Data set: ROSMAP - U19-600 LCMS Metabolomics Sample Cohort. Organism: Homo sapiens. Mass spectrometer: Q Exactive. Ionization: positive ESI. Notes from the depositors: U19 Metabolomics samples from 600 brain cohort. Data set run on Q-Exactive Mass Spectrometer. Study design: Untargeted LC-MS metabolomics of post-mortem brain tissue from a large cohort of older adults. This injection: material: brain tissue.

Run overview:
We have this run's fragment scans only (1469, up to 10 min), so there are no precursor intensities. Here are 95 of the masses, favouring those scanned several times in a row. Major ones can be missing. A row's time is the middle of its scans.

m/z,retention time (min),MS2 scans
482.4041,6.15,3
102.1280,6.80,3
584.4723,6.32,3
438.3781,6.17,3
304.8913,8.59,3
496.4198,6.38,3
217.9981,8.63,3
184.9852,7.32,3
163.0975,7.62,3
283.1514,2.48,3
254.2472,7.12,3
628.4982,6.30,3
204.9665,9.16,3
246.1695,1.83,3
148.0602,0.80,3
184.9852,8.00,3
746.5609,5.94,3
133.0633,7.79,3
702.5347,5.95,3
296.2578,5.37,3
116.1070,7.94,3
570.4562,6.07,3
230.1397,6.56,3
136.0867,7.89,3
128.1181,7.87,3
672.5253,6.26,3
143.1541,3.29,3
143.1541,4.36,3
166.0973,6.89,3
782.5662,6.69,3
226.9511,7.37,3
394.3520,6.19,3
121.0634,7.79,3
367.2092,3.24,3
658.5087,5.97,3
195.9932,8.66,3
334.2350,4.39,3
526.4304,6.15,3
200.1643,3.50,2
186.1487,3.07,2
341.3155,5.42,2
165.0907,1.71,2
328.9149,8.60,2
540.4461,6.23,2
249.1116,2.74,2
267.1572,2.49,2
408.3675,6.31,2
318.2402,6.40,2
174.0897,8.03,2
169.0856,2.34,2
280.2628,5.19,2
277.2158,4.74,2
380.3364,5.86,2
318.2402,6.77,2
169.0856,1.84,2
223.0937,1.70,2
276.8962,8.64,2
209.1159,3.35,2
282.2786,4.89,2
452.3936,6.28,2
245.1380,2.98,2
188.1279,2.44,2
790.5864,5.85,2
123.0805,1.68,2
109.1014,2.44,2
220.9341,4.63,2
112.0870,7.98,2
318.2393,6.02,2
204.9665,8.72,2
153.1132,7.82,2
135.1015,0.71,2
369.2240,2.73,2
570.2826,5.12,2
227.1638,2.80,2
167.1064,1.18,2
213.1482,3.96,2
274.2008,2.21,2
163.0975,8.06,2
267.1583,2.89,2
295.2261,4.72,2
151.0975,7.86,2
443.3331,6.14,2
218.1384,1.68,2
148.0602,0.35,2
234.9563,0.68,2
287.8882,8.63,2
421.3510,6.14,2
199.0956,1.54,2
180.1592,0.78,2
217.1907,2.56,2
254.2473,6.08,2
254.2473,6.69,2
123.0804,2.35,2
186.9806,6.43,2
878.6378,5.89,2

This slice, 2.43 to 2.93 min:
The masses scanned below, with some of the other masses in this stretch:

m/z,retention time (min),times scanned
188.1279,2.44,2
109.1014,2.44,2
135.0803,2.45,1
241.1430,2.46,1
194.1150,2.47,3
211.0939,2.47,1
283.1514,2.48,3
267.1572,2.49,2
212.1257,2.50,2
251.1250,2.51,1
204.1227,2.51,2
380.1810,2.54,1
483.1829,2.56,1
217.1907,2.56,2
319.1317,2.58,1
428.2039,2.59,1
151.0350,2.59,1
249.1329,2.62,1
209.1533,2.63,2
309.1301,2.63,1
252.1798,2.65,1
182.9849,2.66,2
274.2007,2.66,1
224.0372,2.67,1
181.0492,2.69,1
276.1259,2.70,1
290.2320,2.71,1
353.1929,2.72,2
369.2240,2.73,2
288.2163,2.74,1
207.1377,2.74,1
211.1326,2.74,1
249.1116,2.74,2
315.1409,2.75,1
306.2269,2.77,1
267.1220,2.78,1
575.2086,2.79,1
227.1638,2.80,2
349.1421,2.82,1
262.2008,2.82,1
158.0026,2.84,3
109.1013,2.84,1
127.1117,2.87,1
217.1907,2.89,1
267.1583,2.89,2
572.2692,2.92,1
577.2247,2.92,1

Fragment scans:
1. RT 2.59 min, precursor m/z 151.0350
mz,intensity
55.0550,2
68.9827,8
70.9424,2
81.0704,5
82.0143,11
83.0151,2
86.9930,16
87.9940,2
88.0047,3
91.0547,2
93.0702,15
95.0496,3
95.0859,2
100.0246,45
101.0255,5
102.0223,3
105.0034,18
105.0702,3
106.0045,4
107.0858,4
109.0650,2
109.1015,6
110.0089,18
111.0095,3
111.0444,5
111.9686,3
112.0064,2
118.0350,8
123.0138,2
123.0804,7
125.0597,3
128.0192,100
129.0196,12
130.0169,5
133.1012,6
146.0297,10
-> Likely magnesium adduct ion: MgC5H7N2O2+. Estimated probability 0.79.

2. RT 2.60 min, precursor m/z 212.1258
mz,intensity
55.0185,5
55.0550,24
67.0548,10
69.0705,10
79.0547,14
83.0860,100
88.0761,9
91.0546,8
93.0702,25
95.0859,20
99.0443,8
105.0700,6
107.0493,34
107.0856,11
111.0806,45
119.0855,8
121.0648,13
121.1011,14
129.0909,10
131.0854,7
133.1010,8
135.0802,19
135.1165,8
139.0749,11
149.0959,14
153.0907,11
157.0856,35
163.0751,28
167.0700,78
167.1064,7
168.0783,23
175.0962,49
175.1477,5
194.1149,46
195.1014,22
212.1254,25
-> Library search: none. Formula: undetermined. Neutral losses: H2O to 194.1149. By mass alone: 129.0909 C7H13O2+, 88.0761 C4H10NO+, 83.0860 C6H11+.

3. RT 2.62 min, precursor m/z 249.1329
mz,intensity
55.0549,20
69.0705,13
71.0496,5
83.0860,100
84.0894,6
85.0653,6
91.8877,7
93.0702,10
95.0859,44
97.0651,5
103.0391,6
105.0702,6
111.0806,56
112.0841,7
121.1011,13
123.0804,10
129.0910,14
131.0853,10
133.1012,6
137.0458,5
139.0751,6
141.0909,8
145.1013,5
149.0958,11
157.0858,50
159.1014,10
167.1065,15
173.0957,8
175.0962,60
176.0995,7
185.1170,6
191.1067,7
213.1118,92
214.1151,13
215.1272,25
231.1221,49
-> A weak lead: MG 8:1;O2, C11H20O6, [M+H]+. Estimated probability 0.55.
Annotated peaks:
231.1221 = C11H19O5+ (loss of H2O)
213.1118 = C11H17O4+ (loss of 2 H2O)
185.1170 = C10H17O3+ (loss of CH2O2 + H2O)
175.0962 = C8H15O4+ (loss of C3H6O2)
167.1065 = C10H15O2+
159.1014 = C8H15O3+ (loss of C3H6O3)
157.0858 = C8H13O3+ (loss of C3H8O3)
149.0958 = C10H13O+
141.0909 = C8H13O2+ (loss of C3H8O4)
139.0751 = C8H11O2+
133.1012 = C10H13+
131.0853 = C10H11+
129.0910 = C7H13O2+ (loss of C4H8O4)
123.0804 = C8H11O+
121.1011 = C9H13+
111.0806 = C7H11O+ (loss of C4H10O5)
105.0702 = C8H9+
103.0391 = C4H7O3+ (loss of C7H14O3)
97.0651 = C6H9O+ (loss of C5H12O5)
95.0859 = C7H11+ (loss of C4H10O6)
93.0702 = C7H9+
85.0653 = C5H9O+ (loss of C6H12O5)
83.0860 = C6H11+ (loss of C5H10O6)
71.0496 = C4H7O+ (loss of C7H14O5)
69.0705 = C5H9+ (loss of C6H12O6)
55.0549 = C4H7+ (loss of C7H14O6)

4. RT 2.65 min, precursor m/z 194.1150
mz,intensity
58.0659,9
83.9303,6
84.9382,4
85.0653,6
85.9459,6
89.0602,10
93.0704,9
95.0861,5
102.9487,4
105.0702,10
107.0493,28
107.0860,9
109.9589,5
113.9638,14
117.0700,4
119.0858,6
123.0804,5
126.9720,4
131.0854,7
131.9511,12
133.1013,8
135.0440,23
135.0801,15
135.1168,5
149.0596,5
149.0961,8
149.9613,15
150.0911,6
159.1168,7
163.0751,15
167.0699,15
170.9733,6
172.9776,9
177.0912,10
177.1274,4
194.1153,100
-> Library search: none. Formula: undetermined. By mass alone: 150.0911 C9H12NO+, 89.0602 C4H9O2+, 85.0653 C5H9O+.

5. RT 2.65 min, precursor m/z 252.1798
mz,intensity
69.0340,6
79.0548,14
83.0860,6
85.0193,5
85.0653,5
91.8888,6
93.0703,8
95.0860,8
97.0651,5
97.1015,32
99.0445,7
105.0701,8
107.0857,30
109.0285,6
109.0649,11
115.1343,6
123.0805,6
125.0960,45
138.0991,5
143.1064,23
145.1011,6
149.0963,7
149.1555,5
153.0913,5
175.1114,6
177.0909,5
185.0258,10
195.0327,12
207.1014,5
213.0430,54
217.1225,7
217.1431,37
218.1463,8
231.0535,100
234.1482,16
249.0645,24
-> C11H26NO5+; most likely C11H22O5 as [M+NH4]+. No structure assigned.

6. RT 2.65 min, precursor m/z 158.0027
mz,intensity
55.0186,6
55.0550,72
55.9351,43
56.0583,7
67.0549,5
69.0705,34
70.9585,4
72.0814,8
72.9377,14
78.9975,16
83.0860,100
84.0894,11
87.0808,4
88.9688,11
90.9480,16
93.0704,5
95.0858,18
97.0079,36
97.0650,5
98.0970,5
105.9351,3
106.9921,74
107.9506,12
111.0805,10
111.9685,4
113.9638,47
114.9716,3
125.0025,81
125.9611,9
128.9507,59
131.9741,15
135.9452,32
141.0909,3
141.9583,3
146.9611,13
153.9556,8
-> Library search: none. Formula: undetermined.

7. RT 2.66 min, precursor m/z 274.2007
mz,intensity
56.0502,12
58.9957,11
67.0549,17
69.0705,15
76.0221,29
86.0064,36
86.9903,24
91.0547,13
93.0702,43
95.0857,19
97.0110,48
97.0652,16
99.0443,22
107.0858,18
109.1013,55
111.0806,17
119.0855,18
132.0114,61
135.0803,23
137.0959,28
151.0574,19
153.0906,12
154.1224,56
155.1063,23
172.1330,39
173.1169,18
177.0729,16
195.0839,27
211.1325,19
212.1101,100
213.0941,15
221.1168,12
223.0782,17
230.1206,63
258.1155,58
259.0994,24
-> Ion formula probably C14H28NO4+. This scan alone may not settle the call. Much of the strong signal is not assigned to this ion.

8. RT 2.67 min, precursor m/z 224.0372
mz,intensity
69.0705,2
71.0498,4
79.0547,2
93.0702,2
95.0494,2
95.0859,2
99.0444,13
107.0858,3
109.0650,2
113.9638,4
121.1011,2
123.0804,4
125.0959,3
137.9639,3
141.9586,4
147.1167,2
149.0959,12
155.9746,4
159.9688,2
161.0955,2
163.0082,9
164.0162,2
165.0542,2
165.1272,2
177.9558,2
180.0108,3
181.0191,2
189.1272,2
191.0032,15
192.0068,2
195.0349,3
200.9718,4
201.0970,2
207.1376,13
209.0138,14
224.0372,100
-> C10H10NO3S+; most likely C10H9NO3S as [M+H]+. No structure assigned. Estimated probability 0.84.
Annotated peaks:
224.0372 = C10H10NO3S+ (precursor)
209.0138 = C9H7NO3S+•
195.0349 = C9H9NO2S+•
191.0032 = C9H5NO2S+•
181.0191 = C8H7NO2S+•
180.0108 = C8H6NO2S+ (loss of C2H4O)
165.0542 = C9H9O3+ (loss of CHNS)
164.0162 = C8H6NOS+ (loss of C2H4O2)
163.0082 = C8H5NOS+•
141.9586 = C4NO3S+ (loss of C6H10)
113.9638 = C3NO2S+ (loss of C7H10O)
109.0650 = C7H9O+ (loss of C3HNO2S)
99.0444 = C5H7O2+ (loss of C5H3NOS)
95.0494 = C6H7O+ (loss of C4H3NO2S)
93.0702 = C7H9+ (loss of C3HNO3S)
79.0547 = C6H7+ (loss of C4H3NO3S)
71.0498 = C4H7O+ (loss of C6H3NO2S)

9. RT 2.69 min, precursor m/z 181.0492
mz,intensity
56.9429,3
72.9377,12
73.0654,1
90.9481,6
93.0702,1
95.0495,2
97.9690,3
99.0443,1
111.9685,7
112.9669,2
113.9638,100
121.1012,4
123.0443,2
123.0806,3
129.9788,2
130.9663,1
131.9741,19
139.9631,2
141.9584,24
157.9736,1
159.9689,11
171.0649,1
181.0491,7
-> Ion formula C9H9O4+; adduct and structure open. This scan alone may not settle the call. Much of the strong signal is not assigned to this ion.

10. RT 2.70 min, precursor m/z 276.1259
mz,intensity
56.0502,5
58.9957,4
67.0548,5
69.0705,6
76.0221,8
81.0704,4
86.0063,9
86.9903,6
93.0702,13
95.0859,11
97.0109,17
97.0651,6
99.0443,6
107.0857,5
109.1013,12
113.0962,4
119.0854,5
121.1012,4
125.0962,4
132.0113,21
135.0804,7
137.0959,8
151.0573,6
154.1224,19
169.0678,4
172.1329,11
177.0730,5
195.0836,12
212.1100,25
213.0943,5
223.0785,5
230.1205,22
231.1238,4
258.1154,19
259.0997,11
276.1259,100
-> Tentatively 2-(7-carboxyheptyl)-1,3-thiazolidine-4-carboxylic acid, O=C(O)CCCCCCCC1NC(C(=O)O)CS1 (C12H21NO4S, [M+H]+). Estimated probability 0.68. Likely class: Carboxylic acids and derivatives.
Chance of each structure for C12H21NO4S [M+H]+:
2-(7-carboxyheptyl)-1,3-thiazolidine-4-carboxylic acid, O=C(O)CCCCCCCC1NC(C(=O)O)CS1 68%
not listed 32%
Annotated peaks:
276.1259 = C12H22NO4S+ (precursor)
259.0997 = C12H19O4S+ (loss of NH3)
258.1154 = C12H20NO3S+ (loss of H2O)
230.1205 = C11H20NO2S+ (loss of CH2O2)
223.0785 = C12H15O2S+ (loss of 2 H2O + NH3)
213.0943 = C11H17O2S+ (loss of CH5NO2)
212.1100 = C11H18NOS+ (loss of CH2O2 + H2O)
195.0836 = C11H15OS+
177.0730 = C11H13S+
172.1329 = C9H18NO2+ (loss of C3H4O2S)
169.0678 = C9H13OS+ (loss of C3H9NO3)
154.1224 = C9H16NO+ (loss of C3H6O3S)
151.0573 = C9H11S+
137.0959 = C9H13O+ (loss of C3H9NO3S)
135.0804 = C9H11O+
132.0113 = C4H6NO2S+ (loss of C8H16O2)
125.0962 = C8H13O+ (loss of C4H9NO3S)
121.1012 = C9H13+ (loss of C3H9NO4S)
119.0854 = C9H11+
113.0962 = C7H13O+ (loss of C5H9NO3S)
109.1013 = C8H13+ (loss of C4H9NO4S)
107.0857 = C8H11+ (loss of C4H11NO4S)
99.0443 = C5H7O2+ (loss of C7H15NO2S)
97.0651 = C6H9O+ (loss of C6H13NO3S)
97.0109 = C5H5S+ (loss of C7H17NO4)
95.0859 = C7H11+ (loss of C5H11NO4S)
93.0702 = C7H9+ (loss of C5H13NO4S)
86.9903 = C3H3OS+ (loss of C9H19NO3)
86.0063 = C3H4NS+ (loss of C9H18O4)
81.0704 = C6H9+ (loss of C6H13NO4S)
76.0221 = C2H6NS+
69.0705 = C5H9+
67.0548 = C5H7+
58.9957 = C2H3S+
56.0502 = C3H6N+

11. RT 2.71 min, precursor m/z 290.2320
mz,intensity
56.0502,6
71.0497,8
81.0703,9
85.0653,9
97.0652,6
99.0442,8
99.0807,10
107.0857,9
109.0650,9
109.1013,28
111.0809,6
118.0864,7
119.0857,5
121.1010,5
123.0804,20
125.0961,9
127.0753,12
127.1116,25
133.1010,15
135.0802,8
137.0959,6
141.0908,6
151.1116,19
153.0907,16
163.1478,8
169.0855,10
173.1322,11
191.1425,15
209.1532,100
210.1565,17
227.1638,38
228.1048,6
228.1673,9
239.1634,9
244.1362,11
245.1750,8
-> C15H32NO4+; most likely C15H28O4 as [M+NH4]+. No structure assigned. Estimated probability 0.82.
Annotated peaks:
245.1750 = C13H25O4+ (loss of C2H7N)
227.1638 = C13H23O3+
209.1532 = C13H21O2+
191.1425 = C13H19O+
173.1322 = C13H17+
163.1478 = C12H19+
153.0907 = C9H13O2+
151.1116 = C10H15O+
141.0908 = C8H13O2+
137.0959 = C9H13O+
135.0802 = C9H11O+
133.1010 = C10H13+
127.1116 = C8H15O+ (loss of C7H17NO3)
127.0753 = C7H11O2+
125.0961 = C8H13O+
123.0804 = C8H11O+
121.1010 = C9H13+
119.0857 = C9H11+
111.0809 = C7H11O+
109.1013 = C8H13+
109.0650 = C7H9O+
107.0857 = C8H11+
99.0807 = C6H11O+ (loss of C9H21NO3)
99.0442 = C5H7O2+
97.0652 = C6H9O+
85.0653 = C5H9O+
81.0703 = C6H9+
71.0497 = C4H7O+

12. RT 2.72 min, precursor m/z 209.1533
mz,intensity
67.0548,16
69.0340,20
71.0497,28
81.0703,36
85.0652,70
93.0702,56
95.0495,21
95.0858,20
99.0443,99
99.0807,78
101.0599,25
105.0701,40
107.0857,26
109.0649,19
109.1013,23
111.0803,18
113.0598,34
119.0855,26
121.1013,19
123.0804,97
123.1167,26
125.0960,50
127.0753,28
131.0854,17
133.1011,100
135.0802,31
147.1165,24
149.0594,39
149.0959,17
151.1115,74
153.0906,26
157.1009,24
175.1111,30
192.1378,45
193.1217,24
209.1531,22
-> C13H21O2+; most likely C13H20O2 as [M+H]+. No structure assigned. Estimated probability 0.77.
Chance of each structure for C13H20O2 [M+H]+:
CC(=O)C=CC12OC1(C)CCCC2(C)C 13%
hydroxy-beta-ionone, CC(=O)C=CC1=C(C)CC(O)CC1(C)C 5%
not listed 82%
Annotated peaks:
209.1531 = C13H21O2+ (precursor)
193.1217 = C12H17O2+ (loss of CH4)
175.1111 = C12H15O+
157.1009 = C12H13+
153.0906 = C9H13O2+ (loss of C4H8)
151.1115 = C10H15O+ (loss of C3H6O)
149.0959 = C10H13O+ (loss of C3H8O)
147.1165 = C11H15+ (loss of C2H6O2)
135.0802 = C9H11O+ (loss of C4H10O)
133.1011 = C10H13+ (loss of C3H8O2)
131.0854 = C10H11+
127.0753 = C7H11O2+ (loss of C6H10)
125.0960 = C8H13O+ (loss of C5H8O)
123.1167 = C9H15+ (loss of C4H6O2)
123.0804 = C8H11O+ (loss of C5H10O)
121.1013 = C9H13+ (loss of C4H8O2)
119.0855 = C9H11+ (loss of C4H10O2)
113.0598 = C6H9O2+ (loss of C7H12)
111.0803 = C7H11O+ (loss of C6H10O)
109.1013 = C8H13+ (loss of C5H8O2)
109.0649 = C7H9O+ (loss of C6H12O)
107.0857 = C8H11+ (loss of C5H10O2)
105.0701 = C8H9+ (loss of C5H12O2)
101.0599 = C5H9O2+ (loss of C8H12)
99.0807 = C6H11O+ (loss of C7H10O)
99.0443 = C5H7O2+ (loss of C8H14)
95.0858 = C7H11+ (loss of C6H10O2)
95.0495 = C6H7O+ (loss of C7H14O)
93.0702 = C7H9+ (loss of C6H12O2)
85.0652 = C5H9O+ (loss of C8H12O)
81.0703 = C6H9+ (loss of C7H12O2)
71.0497 = C4H7O+ (loss of C9H14O)
69.0340 = C4H5O+ (loss of C9H16O)
67.0548 = C5H7+ (loss of C8H14O2)

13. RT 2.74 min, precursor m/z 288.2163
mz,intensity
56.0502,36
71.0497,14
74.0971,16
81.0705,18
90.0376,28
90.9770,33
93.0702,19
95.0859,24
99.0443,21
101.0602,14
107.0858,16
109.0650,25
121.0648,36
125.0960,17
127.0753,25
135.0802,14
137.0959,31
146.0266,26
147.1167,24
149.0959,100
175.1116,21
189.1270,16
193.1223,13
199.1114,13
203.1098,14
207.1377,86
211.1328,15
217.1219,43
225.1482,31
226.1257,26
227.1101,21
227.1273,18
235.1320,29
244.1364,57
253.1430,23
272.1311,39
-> Ion formula probably C15H30NO4+. Estimated probability 0.70.
Annotated peaks:
225.1482 = C13H21O3+
211.1328 = C12H19O3+
207.1377 = C13H19O2+
193.1223 = C12H17O2+
189.1270 = C13H17O+
175.1116 = C12H15O+
149.0959 = C10H13O+
147.1167 = C11H15+
137.0959 = C9H13O+
135.0802 = C9H11O+
127.0753 = C7H11O2+ (loss of C8H19NO2)
125.0960 = C8H13O+ (loss of C7H17NO3)
121.0648 = C8H9O+
109.0650 = C7H9O+
107.0858 = C8H11+
101.0602 = C5H9O2+ (loss of C10H21NO2)
99.0443 = C5H7O2+ (loss of C10H23NO2)
95.0859 = C7H11+ (loss of C8H19NO4)
93.0702 = C7H9+
81.0705 = C6H9+
71.0497 = C4H7O+

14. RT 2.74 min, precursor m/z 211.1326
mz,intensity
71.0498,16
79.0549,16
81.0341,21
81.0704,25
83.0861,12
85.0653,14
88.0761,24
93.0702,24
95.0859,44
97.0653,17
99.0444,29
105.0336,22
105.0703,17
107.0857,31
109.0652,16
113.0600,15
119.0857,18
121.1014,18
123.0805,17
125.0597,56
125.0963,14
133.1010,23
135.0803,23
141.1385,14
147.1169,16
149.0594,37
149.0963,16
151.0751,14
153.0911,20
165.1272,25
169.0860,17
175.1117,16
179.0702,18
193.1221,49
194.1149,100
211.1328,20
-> C12H19O3+; most likely C12H18O3 as [M+H]+. No structure assigned. Estimated probability 0.73.
Annotated peaks:
211.1328 = C12H19O3+ (precursor)
193.1221 = C12H17O2+ (loss of H2O)
175.1117 = C12H15O+ (loss of 2 H2O)
169.0860 = C9H13O3+ (loss of C3H6)
165.1272 = C11H17O+ (loss of CH2O2)
153.0911 = C9H13O2+ (loss of C3H6O)
151.0751 = C9H11O2+ (loss of C3H8O)
149.0963 = C10H13O+ (loss of C2H6O2)
149.0594 = C9H9O2+
147.1169 = C11H15+ (loss of CH2O2 + H2O)
135.0803 = C9H11O+ (loss of C3H8O2)
133.1010 = C10H13+ (loss of C2H6O3)
125.0963 = C8H13O+ (loss of C4H6O2)
125.0597 = C7H9O2+ (loss of C5H10O)
123.0805 = C8H11O+ (loss of C4H8O2)
121.1014 = C9H13+ (loss of C3H6O3)
119.0857 = C9H11+ (loss of C3H8O3)
113.0600 = C6H9O2+ (loss of C6H10O)
109.0652 = C7H9O+ (loss of C5H10O2)
107.0857 = C8H11+ (loss of C4H8O3)
105.0703 = C8H9+ (loss of C4H10O3)
105.0336 = C7H5O+
99.0444 = C5H7O2+ (loss of C7H12O)
97.0653 = C6H9O+ (loss of C6H10O2)
95.0859 = C7H11+ (loss of C5H8O3)
93.0702 = C7H9+ (loss of C5H10O3)
85.0653 = C5H9O+ (loss of C7H10O2)
83.0861 = C6H11+ (loss of C6H8O3)
81.0704 = C6H9+ (loss of C6H10O3)
81.0341 = C5H5O+ (loss of C7H14O2)
79.0549 = C6H7+ (loss of C6H12O3)
71.0498 = C4H7O+ (loss of C8H12O2)

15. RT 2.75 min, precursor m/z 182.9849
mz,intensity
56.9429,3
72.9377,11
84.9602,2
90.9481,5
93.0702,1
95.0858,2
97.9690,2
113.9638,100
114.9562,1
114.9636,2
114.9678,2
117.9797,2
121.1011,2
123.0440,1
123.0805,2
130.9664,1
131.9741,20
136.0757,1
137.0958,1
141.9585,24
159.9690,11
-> Reads as inorganic or metal-containing ion. Estimated probability 0.80.

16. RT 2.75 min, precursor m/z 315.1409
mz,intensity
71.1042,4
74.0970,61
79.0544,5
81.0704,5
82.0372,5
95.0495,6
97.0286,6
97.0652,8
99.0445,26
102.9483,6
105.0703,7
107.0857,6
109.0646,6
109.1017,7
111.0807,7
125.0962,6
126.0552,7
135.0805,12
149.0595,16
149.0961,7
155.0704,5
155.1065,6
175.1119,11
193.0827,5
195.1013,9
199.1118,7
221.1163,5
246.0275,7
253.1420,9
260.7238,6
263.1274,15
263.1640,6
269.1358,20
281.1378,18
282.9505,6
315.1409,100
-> Ion formula C13H24NaO7+; adduct and structure open. Another ion of the same compound would help confirm this. Estimated probability 0.96.
Annotated peaks:
315.1409 = C13H24NaO7+ (precursor)
269.1358 = C12H22NaO5+ (loss of CH2O2)
253.1420 = C12H22NaO4+ (loss of CH2O3)
195.1013 = C11H15O3+
193.0827 = C9H14NaO3+ (loss of C4H10O4)
175.1119 = C12H15O+
155.1065 = C9H15O2+ (loss of C4H9NaO5)
155.0704 = C8H11O3+
149.0961 = C10H13O+
149.0595 = C9H9O2+
135.0805 = C9H11O+
125.0962 = C8H13O+ (loss of C5H11NaO6)
111.0807 = C7H11O+
109.1017 = C8H13+
109.0646 = C7H9O+
107.0857 = C8H11+
105.0703 = C8H9+
99.0445 = C5H7O2+
97.0652 = C6H9O+
97.0286 = C5H5O2+
95.0495 = C6H7O+
81.0704 = C6H9+
79.0544 = C6H7+

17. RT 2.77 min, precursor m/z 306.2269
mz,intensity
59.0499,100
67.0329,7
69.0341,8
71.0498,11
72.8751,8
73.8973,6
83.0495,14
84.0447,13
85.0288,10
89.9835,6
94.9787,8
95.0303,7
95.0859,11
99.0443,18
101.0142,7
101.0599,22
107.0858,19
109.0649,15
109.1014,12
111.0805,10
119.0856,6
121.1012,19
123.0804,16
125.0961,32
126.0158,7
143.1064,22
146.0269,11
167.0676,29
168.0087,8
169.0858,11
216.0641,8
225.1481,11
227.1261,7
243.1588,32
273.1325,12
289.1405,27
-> C15H32NO5+; most likely C15H28O5 as [M+NH4]+. No structure assigned. Estimated probability 0.71.
Annotated peaks:
243.1588 = C13H23O4+
225.1481 = C13H21O3+
143.1064 = C8H15O2+ (loss of C7H17NO3)
125.0961 = C8H13O+
123.0804 = C8H11O+
121.1012 = C9H13+
119.0856 = C9H11+
111.0805 = C7H11O+
109.1014 = C8H13+
109.0649 = C7H9O+
107.0858 = C8H11+
101.0599 = C5H9O2+
99.0443 = C5H7O2+
95.0859 = C7H11+
85.0288 = C4H5O2+
83.0495 = C5H7O+
71.0498 = C4H7O+
69.0341 = C4H5O+
59.0499 = C3H7O+

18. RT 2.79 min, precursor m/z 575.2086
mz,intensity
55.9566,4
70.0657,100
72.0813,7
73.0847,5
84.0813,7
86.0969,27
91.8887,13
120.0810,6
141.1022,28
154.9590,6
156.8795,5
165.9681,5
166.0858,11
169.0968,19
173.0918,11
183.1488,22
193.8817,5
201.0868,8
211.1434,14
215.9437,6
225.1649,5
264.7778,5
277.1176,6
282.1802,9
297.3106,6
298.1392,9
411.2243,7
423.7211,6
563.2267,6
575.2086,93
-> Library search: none. Formula: undetermined. By mass alone: 173.0918 C7H13N2O3+, 169.0968 C8H13N2O2+, 141.1022 C7H13N2O+, 120.0810 C8H10N+, 86.0969 C5H12N+, 84.0813 C5H10N+, 72.0813 C4H10N+.

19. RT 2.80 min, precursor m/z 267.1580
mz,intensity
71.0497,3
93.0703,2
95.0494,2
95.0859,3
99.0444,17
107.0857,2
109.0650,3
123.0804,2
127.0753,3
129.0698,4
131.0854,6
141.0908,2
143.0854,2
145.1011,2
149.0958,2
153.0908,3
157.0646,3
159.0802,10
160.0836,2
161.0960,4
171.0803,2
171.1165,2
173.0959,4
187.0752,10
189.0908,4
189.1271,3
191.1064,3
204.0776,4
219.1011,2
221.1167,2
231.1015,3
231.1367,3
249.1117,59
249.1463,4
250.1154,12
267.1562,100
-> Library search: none. Formula: undetermined. By mass alone: 131.0854 C10H11+, 109.0650 C7H9O+, 99.0444 C5H7O2+.

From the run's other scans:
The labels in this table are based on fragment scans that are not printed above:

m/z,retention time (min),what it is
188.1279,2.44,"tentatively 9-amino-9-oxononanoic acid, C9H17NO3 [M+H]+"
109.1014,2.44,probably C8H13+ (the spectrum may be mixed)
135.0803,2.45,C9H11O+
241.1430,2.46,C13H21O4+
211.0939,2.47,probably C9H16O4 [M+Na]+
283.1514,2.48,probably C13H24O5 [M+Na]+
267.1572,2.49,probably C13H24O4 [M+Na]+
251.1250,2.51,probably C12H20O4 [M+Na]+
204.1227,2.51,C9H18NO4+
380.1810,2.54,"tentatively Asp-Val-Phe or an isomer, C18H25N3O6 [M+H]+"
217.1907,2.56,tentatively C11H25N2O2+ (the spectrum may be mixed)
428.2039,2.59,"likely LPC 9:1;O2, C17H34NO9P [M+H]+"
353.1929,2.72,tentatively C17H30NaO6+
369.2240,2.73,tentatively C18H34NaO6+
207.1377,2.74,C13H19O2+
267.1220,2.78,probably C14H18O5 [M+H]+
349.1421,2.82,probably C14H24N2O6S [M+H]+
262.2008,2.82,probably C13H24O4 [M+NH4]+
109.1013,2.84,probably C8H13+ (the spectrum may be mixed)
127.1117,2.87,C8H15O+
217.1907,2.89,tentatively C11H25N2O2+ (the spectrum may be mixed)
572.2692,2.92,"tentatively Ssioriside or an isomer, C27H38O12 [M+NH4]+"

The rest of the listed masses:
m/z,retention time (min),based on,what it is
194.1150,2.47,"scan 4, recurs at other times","no label (perhaps background, or a peak's tail)"
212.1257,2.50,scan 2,no label
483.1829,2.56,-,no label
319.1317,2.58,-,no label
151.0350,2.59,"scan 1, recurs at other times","probably a magnesium adduct ion (perhaps background, or a peak's tail)"
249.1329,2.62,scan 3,"tentatively MG 8:1;O2, C11H20O6 [M+H]+"
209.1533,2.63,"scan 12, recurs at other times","probably C13H20O2 [M+H]+ (perhaps background, or a peak's tail)"
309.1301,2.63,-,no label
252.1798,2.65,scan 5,probably C11H22O5 [M+NH4]+
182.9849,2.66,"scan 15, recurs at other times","probably an inorganic or metal-containing ion (perhaps background, or a peak's tail)"
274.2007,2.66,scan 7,tentatively C14H28NO4+ (the spectrum may be mixed)
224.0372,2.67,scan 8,probably C10H9NO3S [M+H]+
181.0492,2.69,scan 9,probably C9H9O4+ (the spectrum may be mixed)
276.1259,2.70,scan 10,"tentatively 2-(7-carboxyheptyl)-1,3-thiazolidine-4-carboxylic acid, C12H21NO4S [M+H]+"
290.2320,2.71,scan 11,probably C15H28O4 [M+NH4]+
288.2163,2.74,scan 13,tentatively C15H30NO4+
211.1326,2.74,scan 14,probably C12H18O3 [M+H]+
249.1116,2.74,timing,probably [M+H-H2O]+ of the molecule that gives 267.1220 (C14H18O5)
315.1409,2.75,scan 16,probably C13H24NaO7+
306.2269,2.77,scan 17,probably C15H28O5 [M+NH4]+
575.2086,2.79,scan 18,no label
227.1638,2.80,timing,probably [M+H-H2O]+ of the molecule that gives 262.2008 (C13H24O4)
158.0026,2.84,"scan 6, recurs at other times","no label (perhaps background, or a peak's tail)"
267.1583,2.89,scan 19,no label
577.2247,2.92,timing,probably [M+Na]+ of the molecule that gives 572.2692 (tentatively Ssioriside or an isomer)

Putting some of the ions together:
- At 2.78 min, 2 masses probably come from one molecule, C14H18O5: 267.1220 [M+H]+ and 249.1116 [M+H-H2O]+.
- At 2.82 min, 2 masses probably come from one molecule, C13H24O4: 262.2008 [M+NH4]+ and 227.1638 [M+H-H2O]+.
- At 2.92 min, 2 masses probably come from one molecule, tentatively Ssioriside or an isomer (C27H38O12): 572.2692 [M+NH4]+ and 577.2247 [M+Na]+.